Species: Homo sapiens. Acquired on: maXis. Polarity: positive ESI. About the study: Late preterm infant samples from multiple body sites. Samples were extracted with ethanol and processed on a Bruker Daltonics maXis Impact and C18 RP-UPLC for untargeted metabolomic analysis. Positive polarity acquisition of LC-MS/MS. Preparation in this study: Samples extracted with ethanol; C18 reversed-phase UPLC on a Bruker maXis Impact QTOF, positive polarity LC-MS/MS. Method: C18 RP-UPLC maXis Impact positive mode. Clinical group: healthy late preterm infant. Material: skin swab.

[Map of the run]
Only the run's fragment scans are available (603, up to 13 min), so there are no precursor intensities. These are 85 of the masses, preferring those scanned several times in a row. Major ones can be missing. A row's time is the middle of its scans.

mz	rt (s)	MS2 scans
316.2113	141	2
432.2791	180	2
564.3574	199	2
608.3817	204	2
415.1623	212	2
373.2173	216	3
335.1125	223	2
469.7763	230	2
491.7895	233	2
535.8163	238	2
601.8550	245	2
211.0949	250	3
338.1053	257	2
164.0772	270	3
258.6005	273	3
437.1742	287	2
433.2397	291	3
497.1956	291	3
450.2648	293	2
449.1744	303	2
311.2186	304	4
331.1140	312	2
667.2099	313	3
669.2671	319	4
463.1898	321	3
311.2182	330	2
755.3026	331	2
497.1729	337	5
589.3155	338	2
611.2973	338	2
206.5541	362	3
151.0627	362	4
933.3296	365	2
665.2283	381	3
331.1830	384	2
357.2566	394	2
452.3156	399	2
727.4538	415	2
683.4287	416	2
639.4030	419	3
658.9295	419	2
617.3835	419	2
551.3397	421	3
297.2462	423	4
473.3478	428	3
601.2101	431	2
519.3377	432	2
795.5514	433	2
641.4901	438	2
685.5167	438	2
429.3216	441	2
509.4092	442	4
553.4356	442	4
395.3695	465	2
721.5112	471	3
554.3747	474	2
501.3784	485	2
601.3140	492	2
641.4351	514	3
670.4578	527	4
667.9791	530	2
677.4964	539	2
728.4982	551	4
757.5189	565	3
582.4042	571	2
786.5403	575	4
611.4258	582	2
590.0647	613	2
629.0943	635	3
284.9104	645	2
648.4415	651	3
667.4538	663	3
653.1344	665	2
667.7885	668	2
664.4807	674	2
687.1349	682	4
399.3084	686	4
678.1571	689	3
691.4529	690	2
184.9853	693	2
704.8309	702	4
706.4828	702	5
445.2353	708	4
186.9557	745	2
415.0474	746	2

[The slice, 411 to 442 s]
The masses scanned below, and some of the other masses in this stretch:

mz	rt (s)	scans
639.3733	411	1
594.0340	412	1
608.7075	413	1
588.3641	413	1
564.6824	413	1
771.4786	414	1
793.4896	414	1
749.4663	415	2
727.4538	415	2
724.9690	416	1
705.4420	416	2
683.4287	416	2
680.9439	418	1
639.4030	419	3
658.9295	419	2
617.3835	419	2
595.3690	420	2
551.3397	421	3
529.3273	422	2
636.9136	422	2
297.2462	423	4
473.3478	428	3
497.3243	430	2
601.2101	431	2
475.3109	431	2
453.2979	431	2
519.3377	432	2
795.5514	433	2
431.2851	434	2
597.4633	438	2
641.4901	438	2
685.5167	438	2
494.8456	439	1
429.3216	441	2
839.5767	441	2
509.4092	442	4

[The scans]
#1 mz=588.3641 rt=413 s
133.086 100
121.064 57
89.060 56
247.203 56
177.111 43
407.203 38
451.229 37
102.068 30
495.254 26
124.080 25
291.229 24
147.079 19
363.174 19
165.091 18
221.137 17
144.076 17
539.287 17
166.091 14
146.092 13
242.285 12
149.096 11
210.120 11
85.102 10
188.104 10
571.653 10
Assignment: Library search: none. No formula scored well. Low-mass fragments fit 89.060 C4H9O2+, 85.102 C6H13+. Commonly read as 89.060 (polyethylene glycol unit), though other structures fit.

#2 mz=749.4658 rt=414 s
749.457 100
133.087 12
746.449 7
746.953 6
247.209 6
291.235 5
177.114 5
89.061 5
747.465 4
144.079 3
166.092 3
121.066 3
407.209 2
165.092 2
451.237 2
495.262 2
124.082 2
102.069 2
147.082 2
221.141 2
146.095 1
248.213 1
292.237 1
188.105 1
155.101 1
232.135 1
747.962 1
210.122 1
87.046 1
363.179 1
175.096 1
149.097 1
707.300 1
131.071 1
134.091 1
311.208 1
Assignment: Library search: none. No formula scored well. Low-mass fragments fit 89.061 C4H9O2+, 87.046 C4H7O2+. Commonly read as 89.061 (polyethylene glycol unit), though other structures fit.

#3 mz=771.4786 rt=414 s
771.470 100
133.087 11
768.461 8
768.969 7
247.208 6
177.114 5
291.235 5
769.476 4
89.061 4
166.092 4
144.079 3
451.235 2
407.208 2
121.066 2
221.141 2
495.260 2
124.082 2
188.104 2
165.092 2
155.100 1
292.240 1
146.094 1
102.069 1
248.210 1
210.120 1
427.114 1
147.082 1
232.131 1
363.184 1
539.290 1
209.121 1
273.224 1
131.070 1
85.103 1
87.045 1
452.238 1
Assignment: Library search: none. No formula scored well. Low-mass fragments fit 89.061 C4H9O2+, 87.045 C4H7O2+, 85.103 C6H13+. Commonly read as 89.061 (polyethylene glycol unit), though other structures fit.

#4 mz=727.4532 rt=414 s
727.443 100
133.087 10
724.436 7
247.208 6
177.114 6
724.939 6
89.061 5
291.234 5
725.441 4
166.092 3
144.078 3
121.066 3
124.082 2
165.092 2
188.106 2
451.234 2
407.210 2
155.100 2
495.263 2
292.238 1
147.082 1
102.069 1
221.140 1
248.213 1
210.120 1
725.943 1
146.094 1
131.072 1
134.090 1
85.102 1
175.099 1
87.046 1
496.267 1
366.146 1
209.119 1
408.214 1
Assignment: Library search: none. No formula scored well. Low-mass fragments fit 89.061 C4H9O2+, 85.102 C6H13+. Commonly read as 89.061 (polyethylene glycol unit), though other structures fit.

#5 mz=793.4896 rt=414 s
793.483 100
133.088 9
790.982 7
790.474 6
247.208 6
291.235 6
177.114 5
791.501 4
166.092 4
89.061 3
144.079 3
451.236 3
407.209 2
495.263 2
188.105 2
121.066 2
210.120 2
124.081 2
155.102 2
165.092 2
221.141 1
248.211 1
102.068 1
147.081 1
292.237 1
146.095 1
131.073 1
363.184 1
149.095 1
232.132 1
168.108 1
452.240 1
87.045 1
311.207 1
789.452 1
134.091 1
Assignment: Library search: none. No formula scored well. Low-mass fragments fit 89.061 C4H9O2+, 87.045 C4H7O2+. Commonly read as 89.061 (polyethylene glycol unit), though other structures fit.

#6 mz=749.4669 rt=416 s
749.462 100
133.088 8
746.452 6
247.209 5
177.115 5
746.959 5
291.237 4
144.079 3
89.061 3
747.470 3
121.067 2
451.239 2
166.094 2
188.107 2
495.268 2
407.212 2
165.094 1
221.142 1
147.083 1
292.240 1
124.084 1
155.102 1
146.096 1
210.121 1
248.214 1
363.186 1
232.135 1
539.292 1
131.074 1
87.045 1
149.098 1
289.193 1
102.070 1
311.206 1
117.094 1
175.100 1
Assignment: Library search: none. No formula scored well. Low-mass fragments fit 89.061 C4H9O2+, 87.045 C4H7O2+. Commonly read as 89.061 (polyethylene glycol unit), though other structures fit.

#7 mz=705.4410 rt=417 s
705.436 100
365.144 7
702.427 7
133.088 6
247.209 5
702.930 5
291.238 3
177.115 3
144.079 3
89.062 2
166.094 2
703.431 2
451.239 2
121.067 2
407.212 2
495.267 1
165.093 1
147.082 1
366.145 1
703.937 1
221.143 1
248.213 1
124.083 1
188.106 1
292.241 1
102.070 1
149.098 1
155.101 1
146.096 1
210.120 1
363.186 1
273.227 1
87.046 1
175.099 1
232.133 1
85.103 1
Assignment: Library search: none. No formula scored well. Low-mass fragments fit 89.062 C4H9O2+, 87.046 C4H7O2+. Commonly read as 89.062 (polyethylene glycol unit), though other structures fit.

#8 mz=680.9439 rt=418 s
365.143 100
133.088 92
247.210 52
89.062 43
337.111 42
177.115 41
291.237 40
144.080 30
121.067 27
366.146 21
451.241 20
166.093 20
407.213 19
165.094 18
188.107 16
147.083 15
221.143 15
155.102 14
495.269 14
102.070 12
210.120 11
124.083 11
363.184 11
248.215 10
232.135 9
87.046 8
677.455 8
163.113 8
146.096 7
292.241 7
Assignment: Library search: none. No formula scored well. Low-mass fragments fit 89.062 C4H9O2+, 87.046 C4H7O2+. Commonly read as 89.062 (polyethylene glycol unit), though other structures fit.

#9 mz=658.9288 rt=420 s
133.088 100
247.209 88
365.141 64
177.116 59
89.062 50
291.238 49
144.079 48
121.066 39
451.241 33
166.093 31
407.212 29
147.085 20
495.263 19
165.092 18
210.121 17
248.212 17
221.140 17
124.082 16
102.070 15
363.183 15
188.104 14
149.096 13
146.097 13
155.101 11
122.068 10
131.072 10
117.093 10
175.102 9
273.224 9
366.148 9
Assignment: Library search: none. No formula scored well. Low-mass fragments fit 117.093 C6H13O2+, 89.062 C4H9O2+. Commonly read as 89.062 (polyethylene glycol unit), though other structures fit.

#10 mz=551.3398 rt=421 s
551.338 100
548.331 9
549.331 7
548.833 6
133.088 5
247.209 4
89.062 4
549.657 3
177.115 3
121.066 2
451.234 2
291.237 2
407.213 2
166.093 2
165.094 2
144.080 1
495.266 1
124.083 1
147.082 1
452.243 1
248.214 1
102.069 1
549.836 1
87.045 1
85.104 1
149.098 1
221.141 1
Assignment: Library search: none. No formula scored well. Low-mass fragments fit 89.062 C4H9O2+, 87.045 C4H7O2+. Commonly read as 89.062 (polyethylene glycol unit), though other structures fit.

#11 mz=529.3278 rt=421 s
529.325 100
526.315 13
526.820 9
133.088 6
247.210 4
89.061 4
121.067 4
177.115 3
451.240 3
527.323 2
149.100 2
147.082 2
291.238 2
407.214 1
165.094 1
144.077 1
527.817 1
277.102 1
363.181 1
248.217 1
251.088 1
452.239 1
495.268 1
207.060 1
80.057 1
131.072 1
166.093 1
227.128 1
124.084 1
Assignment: Tentative composition C26H51NaO7P+. This ion alone may not settle the call.

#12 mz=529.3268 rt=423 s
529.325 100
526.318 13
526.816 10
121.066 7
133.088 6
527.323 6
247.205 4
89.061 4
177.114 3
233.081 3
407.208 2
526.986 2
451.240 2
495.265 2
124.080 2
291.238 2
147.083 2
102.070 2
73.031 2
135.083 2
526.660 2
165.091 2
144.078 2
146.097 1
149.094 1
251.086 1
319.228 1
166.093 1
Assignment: Tentative composition C26H51NaO7P+. This ion alone may not settle the call.

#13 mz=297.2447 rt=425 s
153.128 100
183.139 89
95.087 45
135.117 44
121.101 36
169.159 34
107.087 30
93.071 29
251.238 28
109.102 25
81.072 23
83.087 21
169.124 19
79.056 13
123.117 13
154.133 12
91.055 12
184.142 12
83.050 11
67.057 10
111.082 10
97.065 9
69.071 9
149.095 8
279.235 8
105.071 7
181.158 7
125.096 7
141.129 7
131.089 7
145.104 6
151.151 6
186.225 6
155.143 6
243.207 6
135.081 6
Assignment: Composition C18H33O3+; not identified further.
Peak formulas, by exact mass:
m/z 69.071 C5H9+
m/z 79.056 C6H7+
m/z 81.072 C6H9+
m/z 83.050 C5H7O+
m/z 83.087 C6H11+
m/z 91.055 C7H7+
m/z 93.071 C7H9+
m/z 95.087 C7H11+
m/z 97.065 C6H9O+
m/z 105.071 C8H9+
m/z 107.087 C8H11+
m/z 109.102 C8H13+
m/z 111.082 C7H11O+
m/z 121.101 C9H13+
m/z 123.117 C9H15+
m/z 125.096 C8H13O+
m/z 135.081 C9H11O+
m/z 135.117 C10H15+
m/z 141.129 C9H17O+
m/z 149.095 C10H13O+
m/z 153.128 C10H17O+
m/z 155.143 C10H19O+
m/z 169.124 C10H17O2+
m/z 169.159 C11H21O+
m/z 181.158 C12H21O+
m/z 183.139 C11H19O2+
m/z 251.238 C17H31O+ loss of CH2O2
m/z 279.235 C18H31O2+ loss of H2O

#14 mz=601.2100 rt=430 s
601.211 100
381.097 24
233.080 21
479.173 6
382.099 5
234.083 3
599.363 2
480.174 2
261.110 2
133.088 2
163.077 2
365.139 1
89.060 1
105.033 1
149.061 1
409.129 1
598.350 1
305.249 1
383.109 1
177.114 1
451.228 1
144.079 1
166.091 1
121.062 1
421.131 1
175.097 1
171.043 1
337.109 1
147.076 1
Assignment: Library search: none. Formula candidates: C22H37N2O17+, score 0.09.

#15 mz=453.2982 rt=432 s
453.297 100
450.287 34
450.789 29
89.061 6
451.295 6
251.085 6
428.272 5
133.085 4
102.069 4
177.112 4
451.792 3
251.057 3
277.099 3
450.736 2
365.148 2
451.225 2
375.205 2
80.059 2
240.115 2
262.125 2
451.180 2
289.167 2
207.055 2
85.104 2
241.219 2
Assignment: Tentative composition C27H42NaO4+. This ion alone may not settle the call.

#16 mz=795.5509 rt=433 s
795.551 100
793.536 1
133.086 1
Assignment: Tentative composition C39H80NaO14+. This ion alone may not settle the call.

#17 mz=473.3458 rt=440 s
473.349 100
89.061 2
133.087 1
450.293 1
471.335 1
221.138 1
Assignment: Tentative composition C26H49O7+. A better scan would help confirm this.
Ranked candidates for C26H48O7 [M+H]+:
27% 2,2-dicyclohexyl-1,4,7,10,13,16,19-heptaoxacyclohenicosane, C1CCC(C2(C3CCCCC3)COCCOCCOCCOCCOCCOCCO2)CC1
73% none of these

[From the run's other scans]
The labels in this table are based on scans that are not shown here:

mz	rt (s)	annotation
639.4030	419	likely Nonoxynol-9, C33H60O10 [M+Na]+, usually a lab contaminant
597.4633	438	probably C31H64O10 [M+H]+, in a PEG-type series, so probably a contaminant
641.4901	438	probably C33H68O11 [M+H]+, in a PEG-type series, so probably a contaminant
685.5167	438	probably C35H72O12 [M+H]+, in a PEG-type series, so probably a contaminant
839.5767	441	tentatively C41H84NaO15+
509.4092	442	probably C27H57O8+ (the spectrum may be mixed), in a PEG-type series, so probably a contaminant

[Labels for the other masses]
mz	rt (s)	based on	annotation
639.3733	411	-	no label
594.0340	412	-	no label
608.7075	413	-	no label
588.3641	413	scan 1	no label
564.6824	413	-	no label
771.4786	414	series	likely an ethoxylated polymer, one of a series with steps of C2H4O
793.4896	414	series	likely an ethoxylated polymer, one of a series with steps of C2H4O
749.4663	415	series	likely an ethoxylated polymer, one of a series with steps of C2H4O
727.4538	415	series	likely an ethoxylated polymer, one of a series with steps of C2H4O
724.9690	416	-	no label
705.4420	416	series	likely an ethoxylated polymer, one of a series with steps of C2H4O
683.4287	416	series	likely an ethoxylated polymer, one of a series with steps of C2H4O
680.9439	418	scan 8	no label
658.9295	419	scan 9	no label
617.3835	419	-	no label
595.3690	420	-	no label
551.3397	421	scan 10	no label
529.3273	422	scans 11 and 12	tentatively C26H51NaO7P+
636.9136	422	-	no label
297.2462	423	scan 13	C18H33O3+
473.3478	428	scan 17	tentatively C26H49O7+
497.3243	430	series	likely an ethoxylated polymer, one of a series with steps of C2H4O
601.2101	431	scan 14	no label
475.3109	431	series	likely an ethoxylated polymer, one of a series with steps of C2H4O
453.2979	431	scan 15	tentatively C27H42NaO4+, in a PEG-type series, so probably a contaminant
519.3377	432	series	likely an ethoxylated polymer, one of a series with steps of C2H4O
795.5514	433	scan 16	tentatively C39H80NaO14+
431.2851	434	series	likely an ethoxylated polymer, one of a series with steps of C2H4O
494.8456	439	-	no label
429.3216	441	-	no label